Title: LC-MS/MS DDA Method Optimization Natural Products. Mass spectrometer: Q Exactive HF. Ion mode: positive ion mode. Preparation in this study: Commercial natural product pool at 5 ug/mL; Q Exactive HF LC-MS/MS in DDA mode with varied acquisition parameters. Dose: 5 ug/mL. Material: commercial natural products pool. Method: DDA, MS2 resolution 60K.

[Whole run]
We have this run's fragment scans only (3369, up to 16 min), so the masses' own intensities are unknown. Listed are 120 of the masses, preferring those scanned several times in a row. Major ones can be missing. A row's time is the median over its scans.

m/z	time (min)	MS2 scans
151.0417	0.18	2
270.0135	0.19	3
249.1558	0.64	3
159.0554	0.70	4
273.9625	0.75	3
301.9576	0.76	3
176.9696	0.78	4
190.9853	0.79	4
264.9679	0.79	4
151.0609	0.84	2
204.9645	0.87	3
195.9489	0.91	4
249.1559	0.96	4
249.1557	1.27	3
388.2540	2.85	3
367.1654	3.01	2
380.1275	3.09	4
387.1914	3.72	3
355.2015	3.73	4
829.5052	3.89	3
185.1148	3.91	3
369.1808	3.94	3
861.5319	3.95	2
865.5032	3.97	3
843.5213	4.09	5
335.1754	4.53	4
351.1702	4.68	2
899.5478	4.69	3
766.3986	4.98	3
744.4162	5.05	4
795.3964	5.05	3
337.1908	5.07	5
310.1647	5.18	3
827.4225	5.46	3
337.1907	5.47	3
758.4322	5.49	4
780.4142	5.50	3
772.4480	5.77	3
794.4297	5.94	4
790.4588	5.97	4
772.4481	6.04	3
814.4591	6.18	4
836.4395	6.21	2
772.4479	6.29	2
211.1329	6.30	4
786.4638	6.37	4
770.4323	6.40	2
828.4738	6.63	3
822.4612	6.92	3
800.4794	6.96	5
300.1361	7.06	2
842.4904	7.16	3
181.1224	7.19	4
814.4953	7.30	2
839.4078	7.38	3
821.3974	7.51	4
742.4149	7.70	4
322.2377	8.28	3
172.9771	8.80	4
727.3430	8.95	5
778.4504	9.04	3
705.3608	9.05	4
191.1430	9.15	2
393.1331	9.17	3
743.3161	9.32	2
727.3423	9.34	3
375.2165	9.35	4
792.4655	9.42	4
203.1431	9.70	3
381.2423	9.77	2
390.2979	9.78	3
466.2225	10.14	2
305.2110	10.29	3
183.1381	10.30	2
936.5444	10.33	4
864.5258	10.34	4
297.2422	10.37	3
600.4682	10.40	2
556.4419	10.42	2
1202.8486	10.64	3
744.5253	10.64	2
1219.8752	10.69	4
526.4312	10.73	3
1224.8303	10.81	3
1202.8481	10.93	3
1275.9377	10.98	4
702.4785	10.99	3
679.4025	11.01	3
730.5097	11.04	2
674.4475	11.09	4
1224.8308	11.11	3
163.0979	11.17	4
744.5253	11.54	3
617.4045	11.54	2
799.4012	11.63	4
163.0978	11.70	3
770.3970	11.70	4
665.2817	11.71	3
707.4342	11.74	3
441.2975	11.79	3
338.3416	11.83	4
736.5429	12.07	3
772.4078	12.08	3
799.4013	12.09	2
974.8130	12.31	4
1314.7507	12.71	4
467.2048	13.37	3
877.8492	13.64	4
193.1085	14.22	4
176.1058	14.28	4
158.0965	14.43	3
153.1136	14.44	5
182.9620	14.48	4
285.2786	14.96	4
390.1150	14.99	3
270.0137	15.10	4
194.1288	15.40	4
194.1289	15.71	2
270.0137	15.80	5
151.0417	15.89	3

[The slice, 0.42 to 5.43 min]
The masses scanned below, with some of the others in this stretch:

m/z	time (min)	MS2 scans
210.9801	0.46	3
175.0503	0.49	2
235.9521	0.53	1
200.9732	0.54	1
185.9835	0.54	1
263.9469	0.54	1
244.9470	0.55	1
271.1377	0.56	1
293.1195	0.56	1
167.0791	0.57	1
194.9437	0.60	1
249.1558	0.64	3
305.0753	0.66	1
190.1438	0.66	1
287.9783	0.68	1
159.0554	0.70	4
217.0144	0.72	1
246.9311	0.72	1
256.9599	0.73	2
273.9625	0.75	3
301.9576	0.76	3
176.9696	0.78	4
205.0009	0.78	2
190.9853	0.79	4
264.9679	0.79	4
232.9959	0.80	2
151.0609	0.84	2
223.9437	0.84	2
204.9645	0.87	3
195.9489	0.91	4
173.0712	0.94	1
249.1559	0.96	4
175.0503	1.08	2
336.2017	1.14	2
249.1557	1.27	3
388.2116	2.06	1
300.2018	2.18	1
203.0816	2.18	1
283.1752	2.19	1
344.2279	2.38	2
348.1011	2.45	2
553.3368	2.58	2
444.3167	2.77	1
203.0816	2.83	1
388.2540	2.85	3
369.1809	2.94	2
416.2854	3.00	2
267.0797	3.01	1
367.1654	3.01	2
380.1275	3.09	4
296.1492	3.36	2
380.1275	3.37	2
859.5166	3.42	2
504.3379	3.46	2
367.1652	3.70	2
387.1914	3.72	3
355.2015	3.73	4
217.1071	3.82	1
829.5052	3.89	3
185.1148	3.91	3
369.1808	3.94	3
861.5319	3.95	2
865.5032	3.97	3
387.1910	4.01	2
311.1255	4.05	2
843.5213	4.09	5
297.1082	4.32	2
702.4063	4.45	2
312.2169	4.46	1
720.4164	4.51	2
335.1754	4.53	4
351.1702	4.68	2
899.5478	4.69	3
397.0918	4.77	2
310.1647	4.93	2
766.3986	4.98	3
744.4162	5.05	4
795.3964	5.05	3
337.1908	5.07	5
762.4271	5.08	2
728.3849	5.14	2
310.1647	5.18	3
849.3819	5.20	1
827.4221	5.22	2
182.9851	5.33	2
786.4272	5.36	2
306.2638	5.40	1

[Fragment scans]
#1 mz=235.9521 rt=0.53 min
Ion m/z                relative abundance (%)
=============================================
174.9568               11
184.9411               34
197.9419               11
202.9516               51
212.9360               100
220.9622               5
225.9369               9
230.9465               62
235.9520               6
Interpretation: Likely inorganic or metal-containing ion.

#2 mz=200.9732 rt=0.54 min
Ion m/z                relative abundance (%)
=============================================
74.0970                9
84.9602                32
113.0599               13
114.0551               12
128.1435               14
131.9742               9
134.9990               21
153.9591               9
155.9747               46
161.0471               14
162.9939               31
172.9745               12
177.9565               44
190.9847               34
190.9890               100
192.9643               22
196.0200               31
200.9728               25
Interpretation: Reads as calcium adduct ion (CaC8H3NO3+). A better scan would help confirm this.

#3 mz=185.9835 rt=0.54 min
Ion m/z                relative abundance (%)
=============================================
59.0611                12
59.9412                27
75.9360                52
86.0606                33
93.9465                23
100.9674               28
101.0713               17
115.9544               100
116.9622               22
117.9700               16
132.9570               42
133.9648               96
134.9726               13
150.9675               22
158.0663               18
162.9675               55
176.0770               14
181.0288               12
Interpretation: Likely inorganic or metal-containing ion.

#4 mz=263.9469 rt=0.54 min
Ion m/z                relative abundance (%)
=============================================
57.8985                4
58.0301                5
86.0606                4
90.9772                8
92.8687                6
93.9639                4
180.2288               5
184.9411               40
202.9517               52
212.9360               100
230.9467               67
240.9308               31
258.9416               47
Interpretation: Likely inorganic or metal-containing ion.

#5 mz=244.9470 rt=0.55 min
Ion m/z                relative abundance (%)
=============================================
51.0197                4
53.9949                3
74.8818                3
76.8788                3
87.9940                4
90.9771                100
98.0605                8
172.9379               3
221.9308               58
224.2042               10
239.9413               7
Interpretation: Likely inorganic or metal-containing ion.

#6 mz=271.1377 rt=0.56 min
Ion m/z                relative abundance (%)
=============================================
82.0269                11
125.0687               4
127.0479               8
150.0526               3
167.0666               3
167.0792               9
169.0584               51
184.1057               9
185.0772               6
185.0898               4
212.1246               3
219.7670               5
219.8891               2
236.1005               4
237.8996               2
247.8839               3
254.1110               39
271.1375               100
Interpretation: [M+Na]+ of C9H20N4O4, probably Negamycin, CN(CC(=O)O)NC(=O)CC(N)CC(O)CN. Likely class: Carboxylic acids and derivatives.
Peak assignments:
  m/z 82.0269 C2H5NNaO+
  m/z 125.0687 C4H10N2NaO+
  m/z 127.0479 C3H8N2NaO2+
  m/z 150.0526 C6H9NNaO2+
  m/z 167.0792 C6H12N2NaO2+
  m/z 169.0584 C5H10N2NaO3+
  m/z 184.1057 C6H15N3NaO2+ (C3H5NO2 lost)
  m/z 185.0898 C6H14N2NaO3+ (C3H6N2O lost)
  m/z 254.1110 C9H17N3NaO4+ (NH3 lost)
  m/z 271.1375 C9H20N4NaO4+ (precursor)
Chance of each structure for C9H20N4O4 [M+Na]+:
  75% Negamycin, CN(CC(=O)O)NC(=O)CC(N)CC(O)CN
  25% not listed

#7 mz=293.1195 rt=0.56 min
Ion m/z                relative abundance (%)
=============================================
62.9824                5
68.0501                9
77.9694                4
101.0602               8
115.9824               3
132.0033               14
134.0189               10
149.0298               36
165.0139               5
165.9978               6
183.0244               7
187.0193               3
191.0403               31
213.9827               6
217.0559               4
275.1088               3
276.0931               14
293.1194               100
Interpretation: Comes out with scan 6, and together they fit one molecule, C9H20N4O4, as [M+Na]+ there and [M+2Na-H]+ here. From this scan alone: Mass differences fit NH3 to 276.0931. Small ions: 101.0602 C5H9O2+. Formula candidates: C11H22ClN4OS+ 0.08.

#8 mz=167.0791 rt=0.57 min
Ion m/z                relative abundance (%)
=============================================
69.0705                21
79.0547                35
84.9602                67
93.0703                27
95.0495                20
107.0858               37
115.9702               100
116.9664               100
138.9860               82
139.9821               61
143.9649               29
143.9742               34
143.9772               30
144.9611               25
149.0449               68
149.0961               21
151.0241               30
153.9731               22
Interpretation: Unassigned.

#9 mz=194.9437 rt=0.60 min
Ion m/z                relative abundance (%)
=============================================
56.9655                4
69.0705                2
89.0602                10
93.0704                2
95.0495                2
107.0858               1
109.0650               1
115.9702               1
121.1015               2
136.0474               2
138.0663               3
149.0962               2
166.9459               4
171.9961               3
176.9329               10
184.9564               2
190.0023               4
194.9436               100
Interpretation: Mass differences fit H2O to 176.9329.

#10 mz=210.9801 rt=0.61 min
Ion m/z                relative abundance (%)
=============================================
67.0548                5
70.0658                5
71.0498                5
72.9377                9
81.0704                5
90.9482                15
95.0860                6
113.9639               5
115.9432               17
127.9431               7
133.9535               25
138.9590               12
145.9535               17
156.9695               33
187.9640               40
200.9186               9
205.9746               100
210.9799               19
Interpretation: Likely inorganic or metal-containing ion.

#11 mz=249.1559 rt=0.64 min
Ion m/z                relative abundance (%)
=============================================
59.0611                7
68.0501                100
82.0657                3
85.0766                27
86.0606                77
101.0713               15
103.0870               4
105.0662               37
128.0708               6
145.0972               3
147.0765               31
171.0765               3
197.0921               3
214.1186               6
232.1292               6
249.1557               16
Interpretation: Comes out with scan 6, and together they fit one molecule, C9H20N4O4, as [M+Na]+ there and [M+H]+ here. [M+H]+ of Negamycin (C9H20N4O4); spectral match. CN(CC(=O)O)NC(=O)CC(N)CC(O)CN Isomers are not excluded.
Peak assignments:
  m/z 59.0611 C2H7N2+
  m/z 68.0501 C4H6N+
  m/z 85.0766 C4H9N2+
  m/z 86.0606 C4H8NO+
  m/z 101.0713 C4H9N2O+
  m/z 103.0870 C4H11N2O+ (*C(N)CC(O)CN)
  m/z 105.0662 C3H9N2O2+
  m/z 128.0708 C6H10NO2+
  m/z 145.0972 C6H13N2O2+ (*C(=O)CC(N)CC(O)CN)
  m/z 147.0765 C5H11N2O3+ (*CC(=O)NN(C)CC(=O)O)
  m/z 171.0765 C7H11N2O3+
  m/z 214.1186 C9H16N3O3+ (H2O + NH3 lost)
  m/z 232.1292 C9H18N3O4+ (NH3 lost)
  m/z 249.1557 C9H21N4O4+ (precursor)

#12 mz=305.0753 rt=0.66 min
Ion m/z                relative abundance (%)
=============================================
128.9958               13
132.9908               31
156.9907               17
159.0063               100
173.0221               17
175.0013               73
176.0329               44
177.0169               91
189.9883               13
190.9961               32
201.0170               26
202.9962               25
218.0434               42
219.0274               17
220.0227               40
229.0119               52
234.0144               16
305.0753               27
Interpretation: Mass differences fit C5H7NO3 to 176.0329.

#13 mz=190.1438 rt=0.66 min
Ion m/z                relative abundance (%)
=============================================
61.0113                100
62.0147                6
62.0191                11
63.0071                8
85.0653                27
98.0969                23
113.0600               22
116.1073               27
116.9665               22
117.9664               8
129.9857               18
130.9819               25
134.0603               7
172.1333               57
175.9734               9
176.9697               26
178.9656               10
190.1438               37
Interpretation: Ion formula probably C9H20NO3+.

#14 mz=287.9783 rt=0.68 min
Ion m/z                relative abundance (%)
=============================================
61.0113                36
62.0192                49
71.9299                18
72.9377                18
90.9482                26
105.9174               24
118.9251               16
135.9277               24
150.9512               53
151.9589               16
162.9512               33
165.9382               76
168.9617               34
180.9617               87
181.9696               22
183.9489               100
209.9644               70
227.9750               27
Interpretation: Likely inorganic or metal-containing ion.

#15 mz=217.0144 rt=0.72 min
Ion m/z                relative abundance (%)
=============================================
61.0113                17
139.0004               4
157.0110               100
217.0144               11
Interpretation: Ion formula probably C6H10NaO5S+. This spectrum alone may not be enough to confirm it.
Peak assignments:
  m/z 61.0113 C2H5S+
  m/z 139.0004 C4H4NaO4+ (C2H6OS lost)
  m/z 157.0110 C4H6NaO5+ (C2H4S lost)
  m/z 217.0144 C6H10NaO5S+ (precursor)

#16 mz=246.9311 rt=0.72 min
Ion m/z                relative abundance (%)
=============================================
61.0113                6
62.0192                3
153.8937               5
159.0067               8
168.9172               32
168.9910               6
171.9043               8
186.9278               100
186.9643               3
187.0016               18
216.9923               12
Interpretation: Likely inorganic or metal-containing ion.

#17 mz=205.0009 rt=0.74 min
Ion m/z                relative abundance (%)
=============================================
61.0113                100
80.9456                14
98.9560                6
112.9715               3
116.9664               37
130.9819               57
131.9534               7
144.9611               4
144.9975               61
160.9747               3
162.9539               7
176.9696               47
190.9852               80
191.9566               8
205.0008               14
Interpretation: Likely inorganic or metal-containing ion.

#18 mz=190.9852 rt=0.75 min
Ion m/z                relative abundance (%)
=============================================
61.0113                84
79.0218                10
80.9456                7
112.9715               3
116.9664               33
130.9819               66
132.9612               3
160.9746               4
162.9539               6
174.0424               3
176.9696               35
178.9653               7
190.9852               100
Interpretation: Likely inorganic or metal-containing ion.

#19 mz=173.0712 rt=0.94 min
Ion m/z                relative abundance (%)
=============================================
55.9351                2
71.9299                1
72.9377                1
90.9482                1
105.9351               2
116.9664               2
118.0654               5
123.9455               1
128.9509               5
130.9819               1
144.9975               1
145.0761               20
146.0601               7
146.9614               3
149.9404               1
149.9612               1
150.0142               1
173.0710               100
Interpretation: Composition C10H9N2O+; not identified further. Possibly formed in the source.
Peak assignments:
  m/z 118.0654 C8H8N+ (C2HNO lost)
  m/z 145.0761 C9H9N2+ (CO lost)
  m/z 146.0601 C9H8NO+ (HCN lost)
  m/z 173.0710 C10H9N2O+ (precursor)

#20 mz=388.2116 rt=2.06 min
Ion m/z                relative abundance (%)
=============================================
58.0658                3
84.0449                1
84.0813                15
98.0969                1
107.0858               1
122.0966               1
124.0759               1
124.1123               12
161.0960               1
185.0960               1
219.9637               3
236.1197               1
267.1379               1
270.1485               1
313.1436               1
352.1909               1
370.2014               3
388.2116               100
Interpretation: Composition C22H30NO5+; not identified further.
Peak assignments:
  m/z 58.0658 C3H8N+
  m/z 84.0449 C4H6NO+
  m/z 84.0813 C5H10N+
  m/z 98.0969 C6H12N+
  m/z 107.0858 C8H11+
  m/z 122.0966 C8H12N+
  m/z 124.0759 C7H10NO+
  m/z 124.1123 C8H14N+
  m/z 161.0960 C11H13O+
  m/z 185.0960 C13H13O+
  m/z 267.1379 C18H19O2+
  m/z 270.1485 C17H20NO2+
  m/z 313.1436 C19H21O4+ (C3H9NO lost)
  m/z 352.1909 C22H26NO3+ (2 H2O lost)
  m/z 370.2014 C22H28NO4+ (H2O lost)
  m/z 388.2116 C22H30NO5+ (precursor)

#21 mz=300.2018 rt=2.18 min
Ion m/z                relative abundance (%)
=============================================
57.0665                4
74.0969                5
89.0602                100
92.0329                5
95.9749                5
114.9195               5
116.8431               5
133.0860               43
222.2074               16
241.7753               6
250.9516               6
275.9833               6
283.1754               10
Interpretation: Hexaethylene glycol, OCCOCCOCCOCCOCCOCCO; C12H26O7, [M+NH4]+. No standard was run. Likely class: Organooxygen compounds.
Peak assignments:
  m/z 89.0602 C4H9O2+ (*CCOCCO)
  m/z 133.0860 C6H13O3+ (*CCOCCOCCO)
  m/z 283.1754 C12H27O7+ (NH3 lost)
Chance of each structure for C12H26O7 [M+NH4]+:
  92% Hexaethylene glycol, OCCOCCOCCOCCOCCOCCO
  8% not listed

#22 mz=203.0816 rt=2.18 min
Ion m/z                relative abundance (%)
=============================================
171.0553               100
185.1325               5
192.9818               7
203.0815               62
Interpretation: Ion formula probably C11H11N2O2+. This spectrum alone may not be enough to confirm it.
Peak assignments:
  m/z 171.0553 C10H7N2O+ (CH4O lost)
  m/z 203.0815 C11H11N2O2+ (precursor)

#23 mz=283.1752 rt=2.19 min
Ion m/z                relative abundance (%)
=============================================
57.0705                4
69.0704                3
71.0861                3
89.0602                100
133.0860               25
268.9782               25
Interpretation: Elutes with scan 21, and together they fit one molecule, C12H26O7, as [M+NH4]+ there and [M+H]+ here. Hexaethylene glycol, OCCOCCOCCOCCOCCOCCO; C12H26O7, [M+H]+. No standard was run. Likely class: Organooxygen compounds.
Peak assignments:
  m/z 89.0602 C4H9O2+ (*CCOCCO)
  m/z 133.0860 C6H13O3+ (*CCOCCOCCO)
Chance of each structure for C12H26O7 [M+H]+:
  90% Hexaethylene glycol, OCCOCCOCCOCCOCCOCCO
  10% not listed

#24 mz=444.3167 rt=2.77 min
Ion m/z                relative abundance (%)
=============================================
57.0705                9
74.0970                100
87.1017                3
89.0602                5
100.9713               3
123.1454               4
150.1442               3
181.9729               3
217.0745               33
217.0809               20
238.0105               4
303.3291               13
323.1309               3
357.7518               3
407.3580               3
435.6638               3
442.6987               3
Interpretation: Small ions: 89.0602 C4H9O2+, 74.0970 C4H12N+.

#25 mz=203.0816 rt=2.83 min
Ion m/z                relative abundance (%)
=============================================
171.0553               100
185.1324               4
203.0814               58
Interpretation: Composition C11H11N2O2+; not identified further.
Peak assignments:
  m/z 171.0553 C10H7N2O+ (CH4O lost)
  m/z 203.0814 C11H11N2O2+ (precursor)

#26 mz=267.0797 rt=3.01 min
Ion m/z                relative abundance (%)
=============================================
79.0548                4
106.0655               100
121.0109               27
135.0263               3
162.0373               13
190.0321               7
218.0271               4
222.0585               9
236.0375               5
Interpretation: Ion C12H15N2O3S+, likely [M+H]+ of C12H14N2O3S; structure open. Likely class: Carboxylic acids and derivatives.
Peak assignments:
  m/z 106.0655 C7H8N+
  m/z 121.0109 C7H5S+
  m/z 162.0373 C9H8NS+
  m/z 190.0321 C10H8NOS+ (C2H7NO2 lost)
  m/z 218.0271 C11H8NO2S+
  m/z 222.0585 C11H12NO2S+ (CH3NO lost)
  m/z 236.0375 C11H10NO3S+ (CH5N lost)

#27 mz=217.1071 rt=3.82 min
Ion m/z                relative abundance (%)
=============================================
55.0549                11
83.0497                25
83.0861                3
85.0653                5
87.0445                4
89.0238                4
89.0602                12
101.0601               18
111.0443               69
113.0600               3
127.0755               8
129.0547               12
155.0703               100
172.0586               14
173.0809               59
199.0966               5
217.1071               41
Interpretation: Composition C10H17O5+; not identified further.
Peak assignments:
  m/z 55.0549 C4H7+
  m/z 83.0497 C5H7O+
  m/z 85.0653 C5H9O+
  m/z 87.0445 C4H7O2+
  m/z 89.0602 C4H9O2+
  m/z 101.0601 C5H9O2+
  m/z 111.0443 C6H7O2+
  m/z 127.0755 C7H11O2+ (C3H6O3 lost)
  m/z 129.0547 C6H9O3+ (C4H8O2 lost)
  m/z 155.0703 C8H11O3+ (C2H6O2 lost)
  m/z 173.0809 C8H13O4+ (C2H4O lost)
  m/z 199.0966 C10H15O4+ (H2O lost)
  m/z 217.1071 C10H17O5+ (precursor)

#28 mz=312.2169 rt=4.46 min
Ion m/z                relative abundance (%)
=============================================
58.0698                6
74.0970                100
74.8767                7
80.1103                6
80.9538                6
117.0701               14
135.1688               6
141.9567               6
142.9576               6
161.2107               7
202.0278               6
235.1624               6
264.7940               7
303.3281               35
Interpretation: Composition C17H30NO4+; not identified further.
Peak assignments:
  m/z 74.0970 C4H12N+
  m/z 117.0701 C9H9+

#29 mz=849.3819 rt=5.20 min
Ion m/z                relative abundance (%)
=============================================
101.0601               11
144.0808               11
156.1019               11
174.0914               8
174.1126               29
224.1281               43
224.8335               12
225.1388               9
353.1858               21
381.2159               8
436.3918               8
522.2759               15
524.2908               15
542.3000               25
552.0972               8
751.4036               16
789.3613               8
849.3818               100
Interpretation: [M+K]+ of C46H58N4O9; probably vinblastine, CCC1(O)CC2CN(CCc3c([nH]c4ccccc34)C(C(=O)OC)(c3cc4c(cc3OC)N(C)C3C(O)(C(=O)OC)C(OC(C)=O)C5(CC)C=CCN6CCC43C65)C2)C1 or a near isomer. A better scan would help confirm this.
Peak assignments:
  m/z 101.0601 C5H9O2+
  m/z 144.0808 C10H10N+
  m/z 156.1019 C8H14NO2+
  m/z 174.0914 C11H12NO+
  m/z 174.1126 C8H16NO3+
  m/z 224.1281 C12H18NO3+
  m/z 225.1388 C15H17N2+
  m/z 353.1858 C21H25N2O3+
  m/z 381.2159 C18H34KN2O4+
  m/z 542.3000 C28H45KN3O5+
  m/z 789.3613 C44H54KN4O7+ (C2H4O2 lost)
  m/z 849.3818 C46H58KN4O9+ (precursor)
Chance of each structure for C46H58N4O9 [M+K]+:
  20% vinblastine, CCC1(O)CC2CN(CCc3c([nH]c4ccccc34)C(C(=O)OC)(c3cc4c(cc3OC)N(C)C3C(O)(C(=O)OC)C(OC(C)=O)C5(CC)C=CCN6CCC43C65)C2)C1
  3% Vinrosidine, CCC1CN2CCc3c([nH]c4ccccc34)C(C(=O)OC)(c3cc4c(cc3OC)N(C)C3C(O)(C(=O)OC)C(OC(C)=O)C5(CC)C=CCN6CCC43C65)CC(C2)C1O
  77% not listed

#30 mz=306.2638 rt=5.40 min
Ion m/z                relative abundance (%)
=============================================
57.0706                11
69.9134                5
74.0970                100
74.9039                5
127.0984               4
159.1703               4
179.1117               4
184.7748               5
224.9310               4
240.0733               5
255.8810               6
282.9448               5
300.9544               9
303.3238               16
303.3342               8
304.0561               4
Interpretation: Ion formula probably C16H36NO4+.
Peak assignments:
  m/z 57.0706 C4H9+
  m/z 74.0970 C4H12N+

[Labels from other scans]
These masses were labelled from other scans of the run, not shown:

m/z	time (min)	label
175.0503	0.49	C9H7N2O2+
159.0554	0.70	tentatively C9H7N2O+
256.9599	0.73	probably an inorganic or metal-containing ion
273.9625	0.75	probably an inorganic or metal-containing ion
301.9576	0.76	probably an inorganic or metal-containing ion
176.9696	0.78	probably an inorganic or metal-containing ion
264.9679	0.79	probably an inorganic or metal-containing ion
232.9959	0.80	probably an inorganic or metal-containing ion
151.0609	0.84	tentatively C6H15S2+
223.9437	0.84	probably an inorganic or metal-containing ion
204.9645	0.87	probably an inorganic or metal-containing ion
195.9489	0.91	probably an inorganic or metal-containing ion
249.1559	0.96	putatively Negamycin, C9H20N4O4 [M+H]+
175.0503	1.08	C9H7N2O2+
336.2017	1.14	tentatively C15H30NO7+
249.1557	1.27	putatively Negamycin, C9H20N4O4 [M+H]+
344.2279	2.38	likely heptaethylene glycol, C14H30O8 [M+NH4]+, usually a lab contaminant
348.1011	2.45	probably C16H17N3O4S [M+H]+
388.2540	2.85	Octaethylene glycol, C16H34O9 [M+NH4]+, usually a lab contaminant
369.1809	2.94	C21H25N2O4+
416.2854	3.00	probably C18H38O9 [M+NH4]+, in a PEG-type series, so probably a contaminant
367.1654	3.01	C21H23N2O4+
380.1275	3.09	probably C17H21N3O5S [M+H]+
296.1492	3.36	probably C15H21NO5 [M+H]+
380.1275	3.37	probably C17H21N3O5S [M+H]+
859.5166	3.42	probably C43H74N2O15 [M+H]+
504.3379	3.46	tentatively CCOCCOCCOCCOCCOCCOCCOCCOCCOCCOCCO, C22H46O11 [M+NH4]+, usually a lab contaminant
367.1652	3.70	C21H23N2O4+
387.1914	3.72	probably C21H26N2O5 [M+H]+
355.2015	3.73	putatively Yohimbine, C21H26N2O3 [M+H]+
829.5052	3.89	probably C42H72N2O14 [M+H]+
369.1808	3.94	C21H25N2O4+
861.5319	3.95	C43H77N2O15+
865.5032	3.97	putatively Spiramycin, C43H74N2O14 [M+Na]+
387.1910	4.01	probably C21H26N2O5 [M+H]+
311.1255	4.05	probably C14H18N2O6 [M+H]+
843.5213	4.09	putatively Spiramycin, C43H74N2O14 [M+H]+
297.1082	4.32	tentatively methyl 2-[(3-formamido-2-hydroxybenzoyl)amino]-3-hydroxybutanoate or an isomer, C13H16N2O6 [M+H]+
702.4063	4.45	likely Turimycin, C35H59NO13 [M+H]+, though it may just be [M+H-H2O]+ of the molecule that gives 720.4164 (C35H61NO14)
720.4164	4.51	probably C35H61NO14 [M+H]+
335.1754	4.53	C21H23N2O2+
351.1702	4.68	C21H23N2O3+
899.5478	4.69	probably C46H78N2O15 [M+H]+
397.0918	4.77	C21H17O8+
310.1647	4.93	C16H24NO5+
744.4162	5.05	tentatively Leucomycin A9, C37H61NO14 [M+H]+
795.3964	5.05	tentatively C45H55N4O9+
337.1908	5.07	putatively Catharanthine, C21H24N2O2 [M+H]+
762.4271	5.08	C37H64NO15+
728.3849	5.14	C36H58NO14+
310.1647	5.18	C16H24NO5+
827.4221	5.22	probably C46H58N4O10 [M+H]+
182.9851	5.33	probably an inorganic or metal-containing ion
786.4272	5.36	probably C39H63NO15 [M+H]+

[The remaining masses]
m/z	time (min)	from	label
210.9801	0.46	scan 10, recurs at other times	probably an inorganic or metal-containing ion (perhaps background, or a peak's tail)
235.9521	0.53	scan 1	probably an inorganic or metal-containing ion
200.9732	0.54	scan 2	probably a calcium adduct ion
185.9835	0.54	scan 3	probably an inorganic or metal-containing ion
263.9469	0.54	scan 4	probably an inorganic or metal-containing ion
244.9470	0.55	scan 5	probably an inorganic or metal-containing ion
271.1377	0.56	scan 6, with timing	probably [M+Na]+ of the molecule that gives 249.1558 (putatively Negamycin)
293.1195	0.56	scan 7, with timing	probably [M+2Na-H]+ of the molecule that gives 249.1558 (putatively Negamycin)
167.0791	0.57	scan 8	unlabelled
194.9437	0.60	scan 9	unlabelled
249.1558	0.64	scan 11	putatively Negamycin, C9H20N4O4 [M+H]+
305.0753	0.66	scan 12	unlabelled
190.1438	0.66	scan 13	tentatively C9H20NO3+
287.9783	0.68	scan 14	probably an inorganic or metal-containing ion
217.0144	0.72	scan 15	tentatively C6H10NaO5S+
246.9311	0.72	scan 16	probably an inorganic or metal-containing ion
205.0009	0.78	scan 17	probably an inorganic or metal-containing ion
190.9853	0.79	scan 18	probably an inorganic or metal-containing ion
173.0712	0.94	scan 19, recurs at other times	probably C10H9N2O+ (perhaps background, or a peak's tail)
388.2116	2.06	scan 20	C22H30NO5+
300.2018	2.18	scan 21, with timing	probably [M+NH4]+ of the molecule that gives 283.1752 (Hexaethylene glycol), usually a lab contaminant
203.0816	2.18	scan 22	tentatively C11H11N2O2+
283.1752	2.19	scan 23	Hexaethylene glycol, C12H26O7 [M+H]+, usually a lab contaminant
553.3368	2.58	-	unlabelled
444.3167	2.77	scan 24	unlabelled
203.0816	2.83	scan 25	C11H11N2O2+
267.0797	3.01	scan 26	probably C12H14N2O3S [M+H]+
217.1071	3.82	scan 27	C10H17O5+
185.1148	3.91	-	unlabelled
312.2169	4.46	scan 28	C17H30NO4+
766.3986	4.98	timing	probably [M+Na]+ of the molecule that gives 744.4162 (tentatively Leucomycin A9)
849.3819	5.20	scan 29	likely vinblastine or an isomer, C46H58N4O9 [M+K]+
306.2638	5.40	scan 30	tentatively C16H36NO4+

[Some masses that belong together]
- At 0.64 min, 3 masses probably come from one molecule, putatively Negamycin (C9H20N4O4): 249.1558 [M+H]+, 271.1377 [M+Na]+ and 293.1195 [M+2Na-H]+.
- At 2.19 min, 2 masses probably come from one molecule, Hexaethylene glycol (C12H26O7), usually a lab contaminant: 283.1752 [M+H]+ and 300.2018 [M+NH4]+.
- At 5.05 min, 2 masses probably come from one molecule, tentatively Leucomycin A9 (C37H61NO14): 744.4162 [M+H]+ and 766.3986 [M+Na]+.